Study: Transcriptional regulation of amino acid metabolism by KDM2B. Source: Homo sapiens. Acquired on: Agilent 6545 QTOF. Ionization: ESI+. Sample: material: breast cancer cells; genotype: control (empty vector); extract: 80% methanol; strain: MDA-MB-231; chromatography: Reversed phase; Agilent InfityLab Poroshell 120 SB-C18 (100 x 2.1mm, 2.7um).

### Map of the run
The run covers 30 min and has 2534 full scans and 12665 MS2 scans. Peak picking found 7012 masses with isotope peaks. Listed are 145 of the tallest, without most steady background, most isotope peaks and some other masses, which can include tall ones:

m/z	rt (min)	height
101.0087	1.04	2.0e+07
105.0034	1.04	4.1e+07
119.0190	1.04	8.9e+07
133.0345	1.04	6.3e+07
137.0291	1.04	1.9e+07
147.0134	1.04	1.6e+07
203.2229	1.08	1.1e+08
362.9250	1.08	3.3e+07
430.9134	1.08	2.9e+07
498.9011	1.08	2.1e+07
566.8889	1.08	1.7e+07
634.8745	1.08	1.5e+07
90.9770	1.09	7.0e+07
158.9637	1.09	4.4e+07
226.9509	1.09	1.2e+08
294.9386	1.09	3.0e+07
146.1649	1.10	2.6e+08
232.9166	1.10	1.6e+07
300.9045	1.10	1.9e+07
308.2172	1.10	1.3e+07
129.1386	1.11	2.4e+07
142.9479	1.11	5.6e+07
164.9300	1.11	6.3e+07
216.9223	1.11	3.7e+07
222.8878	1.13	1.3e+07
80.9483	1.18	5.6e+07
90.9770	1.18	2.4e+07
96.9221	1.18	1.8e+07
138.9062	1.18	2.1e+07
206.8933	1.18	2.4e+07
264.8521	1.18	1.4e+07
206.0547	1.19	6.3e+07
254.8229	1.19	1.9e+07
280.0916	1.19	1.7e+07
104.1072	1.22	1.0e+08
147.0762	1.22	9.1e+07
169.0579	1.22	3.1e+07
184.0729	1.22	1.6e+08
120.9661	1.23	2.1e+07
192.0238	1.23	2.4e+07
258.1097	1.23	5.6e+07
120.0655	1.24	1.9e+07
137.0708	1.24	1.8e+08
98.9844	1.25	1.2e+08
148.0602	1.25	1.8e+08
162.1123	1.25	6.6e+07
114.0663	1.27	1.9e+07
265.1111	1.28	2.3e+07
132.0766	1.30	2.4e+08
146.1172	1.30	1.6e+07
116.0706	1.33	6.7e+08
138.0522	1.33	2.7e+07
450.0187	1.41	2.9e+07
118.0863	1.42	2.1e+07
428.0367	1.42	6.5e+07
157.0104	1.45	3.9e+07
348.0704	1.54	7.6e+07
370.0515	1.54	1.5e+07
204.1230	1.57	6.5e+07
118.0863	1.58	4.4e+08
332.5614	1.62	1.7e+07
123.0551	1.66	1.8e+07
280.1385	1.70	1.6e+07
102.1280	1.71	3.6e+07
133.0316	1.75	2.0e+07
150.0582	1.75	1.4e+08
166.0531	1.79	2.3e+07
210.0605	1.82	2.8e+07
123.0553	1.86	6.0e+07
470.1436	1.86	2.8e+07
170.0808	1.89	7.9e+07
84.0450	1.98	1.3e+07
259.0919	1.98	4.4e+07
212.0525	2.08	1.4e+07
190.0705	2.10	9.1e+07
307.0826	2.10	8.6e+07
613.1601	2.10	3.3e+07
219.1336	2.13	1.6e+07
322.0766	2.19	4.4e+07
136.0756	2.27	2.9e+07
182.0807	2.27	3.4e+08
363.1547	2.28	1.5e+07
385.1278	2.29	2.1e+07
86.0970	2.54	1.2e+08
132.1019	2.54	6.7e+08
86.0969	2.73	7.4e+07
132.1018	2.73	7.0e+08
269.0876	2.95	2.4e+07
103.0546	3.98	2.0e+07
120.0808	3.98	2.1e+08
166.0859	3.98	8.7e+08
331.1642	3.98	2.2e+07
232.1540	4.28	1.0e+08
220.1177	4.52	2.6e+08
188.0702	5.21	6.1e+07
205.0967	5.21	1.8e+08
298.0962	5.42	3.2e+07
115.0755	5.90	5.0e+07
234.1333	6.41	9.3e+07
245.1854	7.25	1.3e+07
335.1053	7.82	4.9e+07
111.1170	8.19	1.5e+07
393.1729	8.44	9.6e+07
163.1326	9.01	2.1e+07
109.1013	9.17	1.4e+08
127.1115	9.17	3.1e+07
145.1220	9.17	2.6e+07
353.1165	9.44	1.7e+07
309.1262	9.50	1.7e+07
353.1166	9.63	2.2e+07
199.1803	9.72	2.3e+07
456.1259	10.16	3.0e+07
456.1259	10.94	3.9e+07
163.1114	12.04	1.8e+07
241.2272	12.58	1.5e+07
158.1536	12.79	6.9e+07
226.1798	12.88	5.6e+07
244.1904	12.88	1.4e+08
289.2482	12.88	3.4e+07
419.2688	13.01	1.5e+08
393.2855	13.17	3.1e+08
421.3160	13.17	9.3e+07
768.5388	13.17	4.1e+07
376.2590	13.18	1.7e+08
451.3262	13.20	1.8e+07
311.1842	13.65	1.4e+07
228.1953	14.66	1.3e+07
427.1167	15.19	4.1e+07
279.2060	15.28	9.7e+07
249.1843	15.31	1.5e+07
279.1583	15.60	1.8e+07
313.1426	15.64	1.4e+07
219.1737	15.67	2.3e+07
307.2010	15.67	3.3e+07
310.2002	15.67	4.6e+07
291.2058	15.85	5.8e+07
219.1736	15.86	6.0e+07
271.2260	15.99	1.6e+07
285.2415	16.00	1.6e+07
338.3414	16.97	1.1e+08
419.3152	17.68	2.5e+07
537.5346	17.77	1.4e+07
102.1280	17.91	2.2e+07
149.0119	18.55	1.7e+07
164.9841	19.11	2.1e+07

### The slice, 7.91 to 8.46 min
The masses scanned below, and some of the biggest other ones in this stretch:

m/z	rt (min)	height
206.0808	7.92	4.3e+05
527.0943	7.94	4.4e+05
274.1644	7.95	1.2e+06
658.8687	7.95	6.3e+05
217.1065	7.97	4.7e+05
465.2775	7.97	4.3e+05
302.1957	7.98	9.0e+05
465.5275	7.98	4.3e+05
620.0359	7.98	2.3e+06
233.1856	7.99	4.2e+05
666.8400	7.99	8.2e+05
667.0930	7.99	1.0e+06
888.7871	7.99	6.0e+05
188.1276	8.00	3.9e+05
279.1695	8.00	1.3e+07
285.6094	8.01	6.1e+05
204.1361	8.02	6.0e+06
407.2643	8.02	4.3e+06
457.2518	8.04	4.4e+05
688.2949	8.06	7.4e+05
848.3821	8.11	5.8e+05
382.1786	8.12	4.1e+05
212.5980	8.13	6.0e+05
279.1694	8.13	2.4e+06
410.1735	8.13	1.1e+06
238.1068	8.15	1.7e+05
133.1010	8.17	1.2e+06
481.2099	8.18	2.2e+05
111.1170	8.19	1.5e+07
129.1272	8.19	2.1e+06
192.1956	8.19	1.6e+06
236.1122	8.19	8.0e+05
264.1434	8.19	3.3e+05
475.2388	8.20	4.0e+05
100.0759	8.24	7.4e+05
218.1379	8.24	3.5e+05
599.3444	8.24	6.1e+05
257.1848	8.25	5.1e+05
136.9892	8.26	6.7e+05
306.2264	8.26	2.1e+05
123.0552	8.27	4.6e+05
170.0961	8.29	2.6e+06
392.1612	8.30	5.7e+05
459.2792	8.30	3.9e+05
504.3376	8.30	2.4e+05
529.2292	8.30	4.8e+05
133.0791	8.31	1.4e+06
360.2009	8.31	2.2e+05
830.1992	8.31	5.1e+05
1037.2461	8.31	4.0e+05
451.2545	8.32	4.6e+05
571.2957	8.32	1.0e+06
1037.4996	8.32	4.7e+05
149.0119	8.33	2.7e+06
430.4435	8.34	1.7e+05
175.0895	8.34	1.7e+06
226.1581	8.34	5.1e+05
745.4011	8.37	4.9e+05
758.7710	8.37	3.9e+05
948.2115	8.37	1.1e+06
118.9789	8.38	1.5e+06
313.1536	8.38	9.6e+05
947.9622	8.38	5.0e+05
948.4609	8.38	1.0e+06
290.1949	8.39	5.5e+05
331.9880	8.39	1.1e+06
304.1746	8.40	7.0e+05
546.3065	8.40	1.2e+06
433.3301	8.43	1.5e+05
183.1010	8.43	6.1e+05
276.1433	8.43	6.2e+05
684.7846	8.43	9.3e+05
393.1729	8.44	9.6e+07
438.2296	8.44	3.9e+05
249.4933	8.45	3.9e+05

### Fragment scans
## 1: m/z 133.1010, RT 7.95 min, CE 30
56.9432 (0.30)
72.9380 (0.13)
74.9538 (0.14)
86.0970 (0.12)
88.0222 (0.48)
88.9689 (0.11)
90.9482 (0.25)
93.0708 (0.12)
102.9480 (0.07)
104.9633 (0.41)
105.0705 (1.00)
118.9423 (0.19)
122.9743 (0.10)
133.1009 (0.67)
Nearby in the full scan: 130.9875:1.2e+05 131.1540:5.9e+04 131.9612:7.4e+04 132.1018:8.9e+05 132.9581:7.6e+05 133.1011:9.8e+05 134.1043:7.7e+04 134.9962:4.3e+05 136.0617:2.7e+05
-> Losses from the precursor: C2H4 to 105.0705. Fragments with one fitting formula: 105.0705 C8H9+.

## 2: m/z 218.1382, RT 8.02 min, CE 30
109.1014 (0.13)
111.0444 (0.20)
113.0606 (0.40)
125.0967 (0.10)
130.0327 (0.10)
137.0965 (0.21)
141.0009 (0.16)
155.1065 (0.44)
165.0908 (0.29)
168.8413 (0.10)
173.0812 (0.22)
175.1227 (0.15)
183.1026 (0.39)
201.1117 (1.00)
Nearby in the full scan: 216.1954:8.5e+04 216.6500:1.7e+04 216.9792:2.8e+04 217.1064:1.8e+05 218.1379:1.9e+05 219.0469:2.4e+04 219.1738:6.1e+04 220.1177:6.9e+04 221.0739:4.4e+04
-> C10H20NO4+; most likely C10H16O4 as [M+NH4]+. No structure assigned.
Peak formulas, by exact mass: 109.1014 = C8H13+ | 111.0444 = C6H7O2+ | 113.0606 = C6H9O2+ | 125.0967 = C8H13O+ (loss of C2H7NO3) | 137.0965 = C9H13O+ | 155.1065 = C9H15O2+ (loss of CH5NO2) | 165.0908 = C10H13O2+ (loss of 2 H2O + NH3) | 173.0812 = C8H13O4+ (loss of C2H7N) | 183.1026 = C10H15O3+ (loss of H2O + NH3)
Ranked candidates for C10H16O4 [M+NH4]+: Camphoric acid, CC1(C(=O)O)CCC(C(=O)O)C1(C)C, p=0.36 | 5,7-dioxodecanoic acid, CCCC(=O)CC(=O)CCCC(=O)O, p=0.05 | 2-[1-(carboxymethyl)cyclohexyl]acetic acid, O=C(O)CC1(CC(=O)O)CCCCC1, p=0.03 | not listed, p=0.56

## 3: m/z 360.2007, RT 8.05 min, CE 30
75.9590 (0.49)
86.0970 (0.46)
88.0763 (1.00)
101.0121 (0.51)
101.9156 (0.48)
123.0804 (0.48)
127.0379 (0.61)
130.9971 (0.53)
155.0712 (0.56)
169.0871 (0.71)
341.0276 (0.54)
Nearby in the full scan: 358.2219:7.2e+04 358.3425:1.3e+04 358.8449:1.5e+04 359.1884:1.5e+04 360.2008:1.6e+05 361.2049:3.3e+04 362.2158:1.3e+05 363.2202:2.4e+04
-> Tentative composition C17H30NO7+. A better scan would help confirm this.
Peak formulas, by exact mass: 86.0970 = C5H12N+ | 88.0763 = C4H10NO+ | 123.0804 = C8H11O+ | 130.9971 = C4H3O5+ | 155.0712 = C8H11O3+ | 169.0871 = C9H13O3+

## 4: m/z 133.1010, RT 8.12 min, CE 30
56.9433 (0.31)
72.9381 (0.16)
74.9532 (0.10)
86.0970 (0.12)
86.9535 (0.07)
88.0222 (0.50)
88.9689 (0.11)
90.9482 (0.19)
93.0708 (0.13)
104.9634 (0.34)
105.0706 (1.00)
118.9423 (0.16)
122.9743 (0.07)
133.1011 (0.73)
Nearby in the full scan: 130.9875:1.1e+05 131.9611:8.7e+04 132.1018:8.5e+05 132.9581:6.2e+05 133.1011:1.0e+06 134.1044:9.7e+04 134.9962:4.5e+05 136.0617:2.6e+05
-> Losses from the precursor: C2H4 to 105.0706. Fragments with one fitting formula: 105.0706 C8H9+.

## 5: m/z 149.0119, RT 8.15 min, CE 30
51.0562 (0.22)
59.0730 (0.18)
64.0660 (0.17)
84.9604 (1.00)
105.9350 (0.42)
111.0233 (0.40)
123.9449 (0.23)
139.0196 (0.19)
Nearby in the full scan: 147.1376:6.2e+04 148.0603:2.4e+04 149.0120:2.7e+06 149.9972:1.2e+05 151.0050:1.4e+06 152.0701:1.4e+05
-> Reads as inorganic or metal-containing ion. A better scan would help confirm this.

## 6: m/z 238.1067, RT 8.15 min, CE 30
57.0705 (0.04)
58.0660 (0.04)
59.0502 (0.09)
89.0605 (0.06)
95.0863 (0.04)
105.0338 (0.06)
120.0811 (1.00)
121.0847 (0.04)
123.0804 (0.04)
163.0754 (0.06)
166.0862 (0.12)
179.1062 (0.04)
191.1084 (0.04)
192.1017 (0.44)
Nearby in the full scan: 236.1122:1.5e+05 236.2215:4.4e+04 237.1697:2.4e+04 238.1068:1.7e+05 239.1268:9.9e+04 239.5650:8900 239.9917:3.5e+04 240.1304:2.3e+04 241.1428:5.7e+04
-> C12H16NO4+; most likely C12H15NO4 as [M+H]+. No structure assigned.
Peak formulas, by exact mass: 58.0660 = C3H8N+ | 59.0502 = C3H7O+ | 89.0605 = C4H9O2+ | 95.0863 = C7H11+ | 105.0338 = C7H5O+ | 120.0811 = C8H10N+ | 163.0754 = C10H11O2+ (loss of C2H5NO2) | 166.0862 = C9H12NO2+ (loss of C3H4O2) | 192.1017 = C11H14NO2+ (loss of CH2O2)

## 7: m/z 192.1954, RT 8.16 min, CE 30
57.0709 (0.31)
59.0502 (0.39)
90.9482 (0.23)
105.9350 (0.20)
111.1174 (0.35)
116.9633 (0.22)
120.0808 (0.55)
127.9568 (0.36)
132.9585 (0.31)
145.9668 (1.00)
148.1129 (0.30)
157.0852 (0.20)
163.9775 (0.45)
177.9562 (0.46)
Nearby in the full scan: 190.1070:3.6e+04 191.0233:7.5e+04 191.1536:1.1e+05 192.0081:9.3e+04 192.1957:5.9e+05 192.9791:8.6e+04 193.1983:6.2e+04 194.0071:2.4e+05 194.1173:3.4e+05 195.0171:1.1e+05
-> C10H26NO2+; most likely C10H22O2 as [M+NH4]+. No structure assigned. Some main peaks are unassigned, so the spectrum may be mixed.

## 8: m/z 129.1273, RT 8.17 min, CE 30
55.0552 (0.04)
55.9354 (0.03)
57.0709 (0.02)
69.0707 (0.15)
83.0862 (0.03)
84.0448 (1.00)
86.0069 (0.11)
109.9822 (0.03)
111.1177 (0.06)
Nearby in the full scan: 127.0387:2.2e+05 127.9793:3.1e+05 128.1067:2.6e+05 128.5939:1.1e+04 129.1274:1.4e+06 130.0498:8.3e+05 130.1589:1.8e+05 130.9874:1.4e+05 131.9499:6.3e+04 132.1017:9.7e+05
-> Composition C8H17O+; not identified further. This ion alone may not settle the call. Some main peaks are unassigned, so the spectrum may be mixed.

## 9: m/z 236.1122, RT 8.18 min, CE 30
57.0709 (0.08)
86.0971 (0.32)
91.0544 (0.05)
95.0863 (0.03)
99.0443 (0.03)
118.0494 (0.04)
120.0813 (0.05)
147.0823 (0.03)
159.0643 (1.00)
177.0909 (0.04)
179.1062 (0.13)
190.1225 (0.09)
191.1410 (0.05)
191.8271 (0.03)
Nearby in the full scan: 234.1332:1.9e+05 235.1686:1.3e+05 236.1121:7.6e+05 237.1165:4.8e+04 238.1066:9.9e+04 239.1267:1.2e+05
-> Tentative composition C9H18NO6+.

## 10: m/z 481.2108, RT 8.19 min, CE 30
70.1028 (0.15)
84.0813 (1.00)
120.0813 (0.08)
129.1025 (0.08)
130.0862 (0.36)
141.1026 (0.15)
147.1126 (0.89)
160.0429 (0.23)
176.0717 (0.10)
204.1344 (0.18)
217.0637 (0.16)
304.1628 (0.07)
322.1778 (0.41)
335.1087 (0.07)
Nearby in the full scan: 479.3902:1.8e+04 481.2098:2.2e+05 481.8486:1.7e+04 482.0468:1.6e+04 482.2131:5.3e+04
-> Tentatively penicilloyl polylysine, CC1(C)SC(C(NC(=O)Cc2ccccc2)C(=O)NCCCCC(N)C(=O)O)NC1C(=O)O or a related isomer (C22H32N4O6S, [M+H]+).
Peak formulas, by exact mass: 84.0813 = C5H10N+ | 120.0813 = C8H10N+ | 129.1025 = C6H13N2O+ | 130.0862 = C6H12NO2+ | 141.1026 = C7H13N2O+ | 147.1126 = C6H15N2O2+ | 160.0429 = C6H10NO2S+ | 176.0717 = C10H10NO2+ | 204.1344 = C8H18N3O3+ | 322.1778 = C16H24N3O4+
Ranked candidates for C22H32N4O6S [M+H]+: penicilloyl polylysine, CC1(C)SC(C(NC(=O)Cc2ccccc2)C(=O)NCCCCC(N)C(=O)O)NC1C(=O)O, p=0.32 | not listed, p=0.68

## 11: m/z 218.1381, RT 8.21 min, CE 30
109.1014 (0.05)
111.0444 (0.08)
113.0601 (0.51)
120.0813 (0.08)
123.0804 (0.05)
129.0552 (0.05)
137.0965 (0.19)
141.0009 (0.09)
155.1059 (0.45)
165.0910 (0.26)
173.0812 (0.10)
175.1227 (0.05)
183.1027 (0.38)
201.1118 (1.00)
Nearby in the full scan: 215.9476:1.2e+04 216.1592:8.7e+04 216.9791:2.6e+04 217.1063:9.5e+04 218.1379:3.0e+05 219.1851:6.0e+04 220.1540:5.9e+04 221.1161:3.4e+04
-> C10H20NO4+; most likely C10H16O4 as [M+NH4]+. No structure assigned.

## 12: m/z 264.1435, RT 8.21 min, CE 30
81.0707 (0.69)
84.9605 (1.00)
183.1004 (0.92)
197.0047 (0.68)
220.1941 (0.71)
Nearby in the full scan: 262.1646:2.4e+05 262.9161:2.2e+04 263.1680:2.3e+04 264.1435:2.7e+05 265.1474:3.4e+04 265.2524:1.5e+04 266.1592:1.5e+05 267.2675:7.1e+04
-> Tentative composition C11H22NO6+. A better scan would help confirm this. Some main peaks are unassigned, so the spectrum may be mixed.

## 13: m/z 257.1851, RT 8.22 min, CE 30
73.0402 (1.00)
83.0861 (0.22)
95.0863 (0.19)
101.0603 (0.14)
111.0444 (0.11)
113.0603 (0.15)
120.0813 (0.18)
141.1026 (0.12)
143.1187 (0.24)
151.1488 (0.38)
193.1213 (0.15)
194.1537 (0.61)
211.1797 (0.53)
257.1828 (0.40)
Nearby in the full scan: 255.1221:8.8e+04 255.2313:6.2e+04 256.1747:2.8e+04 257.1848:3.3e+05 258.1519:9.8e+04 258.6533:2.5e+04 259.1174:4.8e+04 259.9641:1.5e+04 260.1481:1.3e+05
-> C13H25N2O3+; most likely C13H24N2O3 as [M+H]+. No structure assigned.
Peak formulas, by exact mass: 73.0402 = C2H5N2O+ | 83.0861 = C6H11+ | 95.0863 = C7H11+ | 101.0603 = C5H9O2+ | 111.0444 = C6H7O2+ | 113.0603 = C6H9O2+ | 120.0813 = C8H10N+ | 141.1026 = C7H13N2O+ | 143.1187 = C7H15N2O+ | 151.1488 = C11H19+ | 194.1537 = C12H20NO+ (loss of CH5NO2)

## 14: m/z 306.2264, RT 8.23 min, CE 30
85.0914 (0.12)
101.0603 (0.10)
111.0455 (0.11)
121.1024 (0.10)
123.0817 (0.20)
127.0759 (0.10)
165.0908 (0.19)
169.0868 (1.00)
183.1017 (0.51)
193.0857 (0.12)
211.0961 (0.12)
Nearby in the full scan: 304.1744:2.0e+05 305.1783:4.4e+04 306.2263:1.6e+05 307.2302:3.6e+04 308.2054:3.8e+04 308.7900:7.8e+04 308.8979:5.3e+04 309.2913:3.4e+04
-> Fragments with one fitting formula: 101.0603 C5H9O2+.

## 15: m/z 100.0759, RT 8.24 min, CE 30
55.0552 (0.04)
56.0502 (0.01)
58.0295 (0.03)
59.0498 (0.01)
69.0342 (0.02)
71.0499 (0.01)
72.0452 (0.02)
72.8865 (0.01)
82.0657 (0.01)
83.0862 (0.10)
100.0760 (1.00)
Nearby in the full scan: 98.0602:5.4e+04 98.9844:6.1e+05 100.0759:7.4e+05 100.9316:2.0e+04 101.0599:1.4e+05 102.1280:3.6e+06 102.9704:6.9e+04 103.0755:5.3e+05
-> Tentative composition C5H10NO+.
Peak formulas, by exact mass: 55.0552 = C4H7+ (loss of CH3NO) | 56.0502 = C3H6N+ (loss of C2H4O) | 58.0295 = C2H4NO+ (loss of C3H6) | 59.0498 = C3H7O+ (loss of C2H3N) | 69.0342 = C4H5O+ (loss of CH5N) | 71.0499 = C4H7O+ (loss of CH3N) | 72.0452 = C3H6NO+ (loss of C2H4) | 82.0657 = C5H8N+ (loss of H2O) | 100.0760 = C5H10NO+ precursor

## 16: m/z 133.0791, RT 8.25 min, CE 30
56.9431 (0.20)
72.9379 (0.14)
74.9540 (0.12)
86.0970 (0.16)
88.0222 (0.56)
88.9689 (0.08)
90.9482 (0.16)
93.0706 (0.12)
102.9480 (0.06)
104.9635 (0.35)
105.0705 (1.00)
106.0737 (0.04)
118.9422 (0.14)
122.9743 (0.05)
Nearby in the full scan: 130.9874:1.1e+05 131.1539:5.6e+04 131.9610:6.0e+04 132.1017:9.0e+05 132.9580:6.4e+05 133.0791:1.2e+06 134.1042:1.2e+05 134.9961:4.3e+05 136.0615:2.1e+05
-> Tentative composition C5H13N2S+. Some main peaks are unassigned, so the spectrum may be mixed.

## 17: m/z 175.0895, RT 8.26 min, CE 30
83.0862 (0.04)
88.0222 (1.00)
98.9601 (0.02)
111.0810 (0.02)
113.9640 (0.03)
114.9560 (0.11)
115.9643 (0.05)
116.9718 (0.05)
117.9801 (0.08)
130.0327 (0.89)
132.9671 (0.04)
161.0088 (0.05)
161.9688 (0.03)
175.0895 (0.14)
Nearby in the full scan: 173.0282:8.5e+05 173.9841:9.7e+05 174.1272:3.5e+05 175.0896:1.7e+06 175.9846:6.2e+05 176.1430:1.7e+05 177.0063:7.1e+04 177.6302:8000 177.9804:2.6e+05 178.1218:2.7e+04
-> C7H15N2OS+; most likely C7H14N2OS as [M+H]+. No structure assigned.
Peak formulas, by exact mass: 88.0222 = C3H6NS+ (loss of C4H9NO) | 130.0327 = C5H8NOS+ (loss of C2H7N) | 175.0895 = C7H15N2OS+ precursor
Ranked candidates for C7H14N2OS [M+H]+: N,N-dimethylmorpholine-4-carbothioamide, CN(C)C(=S)N1CCOCC1, p=0.37 | not listed, p=0.63

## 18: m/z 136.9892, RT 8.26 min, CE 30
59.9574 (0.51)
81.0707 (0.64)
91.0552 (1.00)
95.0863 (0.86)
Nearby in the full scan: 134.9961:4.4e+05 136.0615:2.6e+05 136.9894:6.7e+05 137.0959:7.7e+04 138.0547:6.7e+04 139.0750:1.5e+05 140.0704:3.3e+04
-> Likely iron adduct ion: FeC2H9O3+. A better scan would help confirm this.

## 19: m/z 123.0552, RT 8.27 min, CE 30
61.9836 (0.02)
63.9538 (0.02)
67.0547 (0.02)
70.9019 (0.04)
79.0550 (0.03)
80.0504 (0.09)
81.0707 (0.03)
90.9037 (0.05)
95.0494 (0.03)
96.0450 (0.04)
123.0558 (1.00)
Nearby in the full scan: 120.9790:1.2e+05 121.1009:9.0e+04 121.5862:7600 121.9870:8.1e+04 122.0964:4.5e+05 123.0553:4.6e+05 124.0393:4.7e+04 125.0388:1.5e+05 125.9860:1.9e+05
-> [M+H]+ of C6H6N2O; best candidate, uncertain: Nicotinamide, NC(=O)c1cccnc1.

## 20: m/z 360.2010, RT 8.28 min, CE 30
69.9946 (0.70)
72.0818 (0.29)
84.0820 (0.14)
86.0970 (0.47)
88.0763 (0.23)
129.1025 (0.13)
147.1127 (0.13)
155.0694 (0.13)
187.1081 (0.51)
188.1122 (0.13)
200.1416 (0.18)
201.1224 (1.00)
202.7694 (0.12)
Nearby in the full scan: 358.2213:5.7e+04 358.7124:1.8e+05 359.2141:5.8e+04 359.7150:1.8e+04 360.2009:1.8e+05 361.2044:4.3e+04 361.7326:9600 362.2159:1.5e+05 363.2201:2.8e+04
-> Tentative composition C17H30NO7+. A better scan would help confirm this.

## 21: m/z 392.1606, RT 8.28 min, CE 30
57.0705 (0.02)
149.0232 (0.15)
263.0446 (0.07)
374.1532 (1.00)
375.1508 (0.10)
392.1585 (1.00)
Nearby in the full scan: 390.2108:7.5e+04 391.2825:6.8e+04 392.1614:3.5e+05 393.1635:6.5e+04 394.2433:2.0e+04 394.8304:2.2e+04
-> Losses from the precursor: H2O to 374.1532. Tentative formulas, best first: C19H23FN3O5+, score 0.15.

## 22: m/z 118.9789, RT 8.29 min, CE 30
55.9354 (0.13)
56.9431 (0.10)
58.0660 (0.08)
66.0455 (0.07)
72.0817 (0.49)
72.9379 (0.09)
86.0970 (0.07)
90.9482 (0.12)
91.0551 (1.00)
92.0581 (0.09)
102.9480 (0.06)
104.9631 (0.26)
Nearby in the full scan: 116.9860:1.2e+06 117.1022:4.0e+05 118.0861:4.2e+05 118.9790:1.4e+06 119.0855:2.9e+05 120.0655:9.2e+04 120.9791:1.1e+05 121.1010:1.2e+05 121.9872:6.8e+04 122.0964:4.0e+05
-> Reads as inorganic or metal-containing ion. A better scan would help confirm this.

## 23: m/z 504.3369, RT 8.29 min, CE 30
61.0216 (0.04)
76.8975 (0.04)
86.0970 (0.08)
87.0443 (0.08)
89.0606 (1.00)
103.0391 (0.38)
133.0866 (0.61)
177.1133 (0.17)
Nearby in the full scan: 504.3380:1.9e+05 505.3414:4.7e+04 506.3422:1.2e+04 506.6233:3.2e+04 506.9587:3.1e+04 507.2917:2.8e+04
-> C22H50NO11+; most likely C22H46O11 as [M+NH4]+. No structure assigned.
Peak formulas, by exact mass: 87.0443 = C4H7O2+ | 89.0606 = C4H9O2+ | 103.0391 = C4H7O3+ | 133.0866 = C6H13O3+ | 177.1133 = C8H17O4+

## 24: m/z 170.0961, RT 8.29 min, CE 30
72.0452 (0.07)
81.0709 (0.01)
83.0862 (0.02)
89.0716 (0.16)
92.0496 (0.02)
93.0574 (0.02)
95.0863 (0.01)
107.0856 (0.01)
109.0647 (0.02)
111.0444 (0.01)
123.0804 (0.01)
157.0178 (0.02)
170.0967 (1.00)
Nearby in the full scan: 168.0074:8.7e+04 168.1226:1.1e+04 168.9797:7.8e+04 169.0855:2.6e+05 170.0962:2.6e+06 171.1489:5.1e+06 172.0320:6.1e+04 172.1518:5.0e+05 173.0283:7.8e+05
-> Composition C12H12N+; not identified further.

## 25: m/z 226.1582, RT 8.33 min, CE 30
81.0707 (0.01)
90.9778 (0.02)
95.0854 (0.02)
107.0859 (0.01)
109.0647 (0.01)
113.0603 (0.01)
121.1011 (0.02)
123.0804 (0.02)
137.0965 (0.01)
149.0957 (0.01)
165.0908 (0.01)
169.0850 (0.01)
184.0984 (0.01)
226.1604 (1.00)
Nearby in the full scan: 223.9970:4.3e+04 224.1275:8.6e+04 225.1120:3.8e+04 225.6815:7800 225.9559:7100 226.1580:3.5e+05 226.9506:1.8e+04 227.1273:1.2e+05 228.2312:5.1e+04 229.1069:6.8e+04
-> Tentative composition C16H20N+. A better scan would help confirm this.

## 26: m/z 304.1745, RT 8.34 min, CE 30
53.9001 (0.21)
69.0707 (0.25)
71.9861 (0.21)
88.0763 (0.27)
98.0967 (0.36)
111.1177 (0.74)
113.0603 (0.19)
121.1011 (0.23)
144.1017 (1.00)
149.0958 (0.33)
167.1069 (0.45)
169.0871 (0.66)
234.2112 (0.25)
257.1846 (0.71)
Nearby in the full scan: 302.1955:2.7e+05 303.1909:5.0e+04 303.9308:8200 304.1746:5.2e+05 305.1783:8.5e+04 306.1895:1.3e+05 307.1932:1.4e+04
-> Tentative composition C14H26NO6+. A better scan would help confirm this.
Peak formulas, by exact mass: 69.0707 = C5H9+ | 88.0763 = C4H10NO+ | 98.0967 = C6H12N+ | 111.1177 = C8H15+ | 113.0603 = C6H9O2+ | 121.1011 = C9H13+ | 144.1017 = C7H14NO2+ | 149.0958 = C10H13O+ | 167.1069 = C10H15O2+ | 169.0871 = C9H13O3+

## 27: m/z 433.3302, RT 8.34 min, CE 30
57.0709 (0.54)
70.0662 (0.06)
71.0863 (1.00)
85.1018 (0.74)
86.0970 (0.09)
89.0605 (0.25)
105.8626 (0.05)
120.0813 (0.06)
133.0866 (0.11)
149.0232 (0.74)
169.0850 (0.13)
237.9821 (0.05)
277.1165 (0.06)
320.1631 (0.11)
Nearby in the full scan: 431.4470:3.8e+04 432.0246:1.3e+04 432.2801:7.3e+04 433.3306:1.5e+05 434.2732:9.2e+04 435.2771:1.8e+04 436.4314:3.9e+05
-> C27H45O4+; most likely C27H44O4 as [M+H]+. No structure assigned. Likely class: Benzene and substituted derivatives.
Peak formulas, by exact mass: 57.0709 = C4H9+ | 71.0863 = C5H11+ | 85.1018 = C6H13+ | 149.0232 = C8H5O3+
Ranked candidates for C27H44O4 [M+H]+: CC(C)CCCCCCCOC(=O)c1ccccc1C(=O)OCCCCCCC(C)C, p=0.14 | 2-O-decyl 1-O-nonyl benzene-1,2-dicarboxylate, CCCCCCCCCCOC(=O)c1ccccc1C(=O)OCCCCCCCCC, p=0.09 | not listed, p=0.77

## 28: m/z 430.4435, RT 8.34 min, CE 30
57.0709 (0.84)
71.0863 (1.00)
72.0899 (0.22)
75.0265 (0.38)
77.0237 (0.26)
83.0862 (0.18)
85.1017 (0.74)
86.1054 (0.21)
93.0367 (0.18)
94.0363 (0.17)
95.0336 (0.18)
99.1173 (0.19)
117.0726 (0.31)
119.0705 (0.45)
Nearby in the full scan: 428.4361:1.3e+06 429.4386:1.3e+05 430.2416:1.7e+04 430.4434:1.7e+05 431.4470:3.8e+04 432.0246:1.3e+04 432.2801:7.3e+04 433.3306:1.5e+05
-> Fragments with one fitting formula: 119.0705 C5H11O3+, 99.1173 C7H15+, 85.1017 C6H13+, 83.0862 C6H11+, 77.0237 C2H5O3+.

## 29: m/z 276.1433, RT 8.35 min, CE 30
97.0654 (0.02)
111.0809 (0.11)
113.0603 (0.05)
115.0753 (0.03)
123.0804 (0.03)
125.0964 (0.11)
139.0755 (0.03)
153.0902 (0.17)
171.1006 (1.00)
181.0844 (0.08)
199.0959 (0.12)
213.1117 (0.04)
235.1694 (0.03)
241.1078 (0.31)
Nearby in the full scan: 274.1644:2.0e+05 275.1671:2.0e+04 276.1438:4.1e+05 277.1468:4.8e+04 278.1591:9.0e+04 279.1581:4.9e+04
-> Composition C12H22NO6+; not identified further. A better scan would help confirm this.

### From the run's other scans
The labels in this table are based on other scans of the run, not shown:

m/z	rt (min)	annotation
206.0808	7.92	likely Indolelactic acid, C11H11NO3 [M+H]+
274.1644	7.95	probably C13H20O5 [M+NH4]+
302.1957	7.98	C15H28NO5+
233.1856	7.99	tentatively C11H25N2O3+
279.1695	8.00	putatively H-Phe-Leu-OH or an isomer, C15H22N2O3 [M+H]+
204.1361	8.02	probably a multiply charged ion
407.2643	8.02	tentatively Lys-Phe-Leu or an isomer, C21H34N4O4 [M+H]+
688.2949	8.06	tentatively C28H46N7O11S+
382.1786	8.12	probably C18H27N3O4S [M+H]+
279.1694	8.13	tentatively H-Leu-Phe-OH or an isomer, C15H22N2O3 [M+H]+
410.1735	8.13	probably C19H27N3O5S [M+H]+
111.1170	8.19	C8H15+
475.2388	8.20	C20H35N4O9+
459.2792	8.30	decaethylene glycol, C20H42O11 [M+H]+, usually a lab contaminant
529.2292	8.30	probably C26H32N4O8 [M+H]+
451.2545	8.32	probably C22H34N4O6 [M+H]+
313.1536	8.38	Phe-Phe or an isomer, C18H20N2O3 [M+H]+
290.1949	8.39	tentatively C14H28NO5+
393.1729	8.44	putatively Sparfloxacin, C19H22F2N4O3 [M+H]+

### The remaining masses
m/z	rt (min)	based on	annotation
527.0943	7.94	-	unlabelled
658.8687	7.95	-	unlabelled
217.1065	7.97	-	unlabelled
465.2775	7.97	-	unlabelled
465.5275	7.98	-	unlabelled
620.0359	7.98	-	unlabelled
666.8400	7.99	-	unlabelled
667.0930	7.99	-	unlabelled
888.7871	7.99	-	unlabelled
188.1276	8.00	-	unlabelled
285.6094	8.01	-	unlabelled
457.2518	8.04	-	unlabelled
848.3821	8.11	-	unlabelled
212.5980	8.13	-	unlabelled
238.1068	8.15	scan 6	probably C12H15NO4 [M+H]+
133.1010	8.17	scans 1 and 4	unlabelled
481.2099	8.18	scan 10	tentatively penicilloyl polylysine or an isomer, C22H32N4O6S [M+H]+
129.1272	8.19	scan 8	probably C8H17O+ (the spectrum may be mixed)
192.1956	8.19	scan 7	probably C10H22O2 [M+NH4]+ (the spectrum may be mixed)
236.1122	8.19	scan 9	tentatively C9H18NO6+
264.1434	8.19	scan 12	tentatively C11H22NO6+ (the spectrum may be mixed)
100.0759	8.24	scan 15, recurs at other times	tentatively C5H10NO+ (perhaps background, or a peak's tail)
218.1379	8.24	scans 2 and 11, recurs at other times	probably C10H16O4 [M+NH4]+ (perhaps background, or a peak's tail)
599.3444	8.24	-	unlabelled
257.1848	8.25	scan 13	probably C13H24N2O3 [M+H]+
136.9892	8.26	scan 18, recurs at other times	probably an iron adduct ion (perhaps background, or a peak's tail)
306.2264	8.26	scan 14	unlabelled
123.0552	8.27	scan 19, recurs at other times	tentatively Nicotinamide, C6H6N2O [M+H]+ (perhaps background, or a peak's tail)
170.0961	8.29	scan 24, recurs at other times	probably C12H12N+ (perhaps background, or a peak's tail)
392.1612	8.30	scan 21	unlabelled
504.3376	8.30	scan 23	probably C22H46O11 [M+NH4]+
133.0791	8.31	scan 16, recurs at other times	tentatively C5H13N2S+ (the spectrum may be mixed) (perhaps background, or a peak's tail)
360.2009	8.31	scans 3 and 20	tentatively C17H30NO7+
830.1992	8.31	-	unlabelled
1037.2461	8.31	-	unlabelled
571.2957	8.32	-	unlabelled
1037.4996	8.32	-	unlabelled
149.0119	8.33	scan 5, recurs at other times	probably an inorganic or metal-containing ion (perhaps background, or a peak's tail)
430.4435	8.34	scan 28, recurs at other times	unlabelled (perhaps background, or a peak's tail)
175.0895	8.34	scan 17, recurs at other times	probably C7H14N2OS [M+H]+ (perhaps background, or a peak's tail)
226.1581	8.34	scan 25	tentatively C16H20N+
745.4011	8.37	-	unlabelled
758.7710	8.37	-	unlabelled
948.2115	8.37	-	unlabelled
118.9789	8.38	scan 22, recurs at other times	probably an inorganic or metal-containing ion (perhaps background, or a peak's tail)
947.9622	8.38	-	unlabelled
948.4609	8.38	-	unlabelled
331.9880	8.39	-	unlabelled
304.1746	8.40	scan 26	tentatively C14H26NO6+
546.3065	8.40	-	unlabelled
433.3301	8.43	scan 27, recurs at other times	probably C27H44O4 [M+H]+ (perhaps background, or a peak's tail)
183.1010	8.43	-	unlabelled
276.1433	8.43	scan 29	probably C12H22NO6+
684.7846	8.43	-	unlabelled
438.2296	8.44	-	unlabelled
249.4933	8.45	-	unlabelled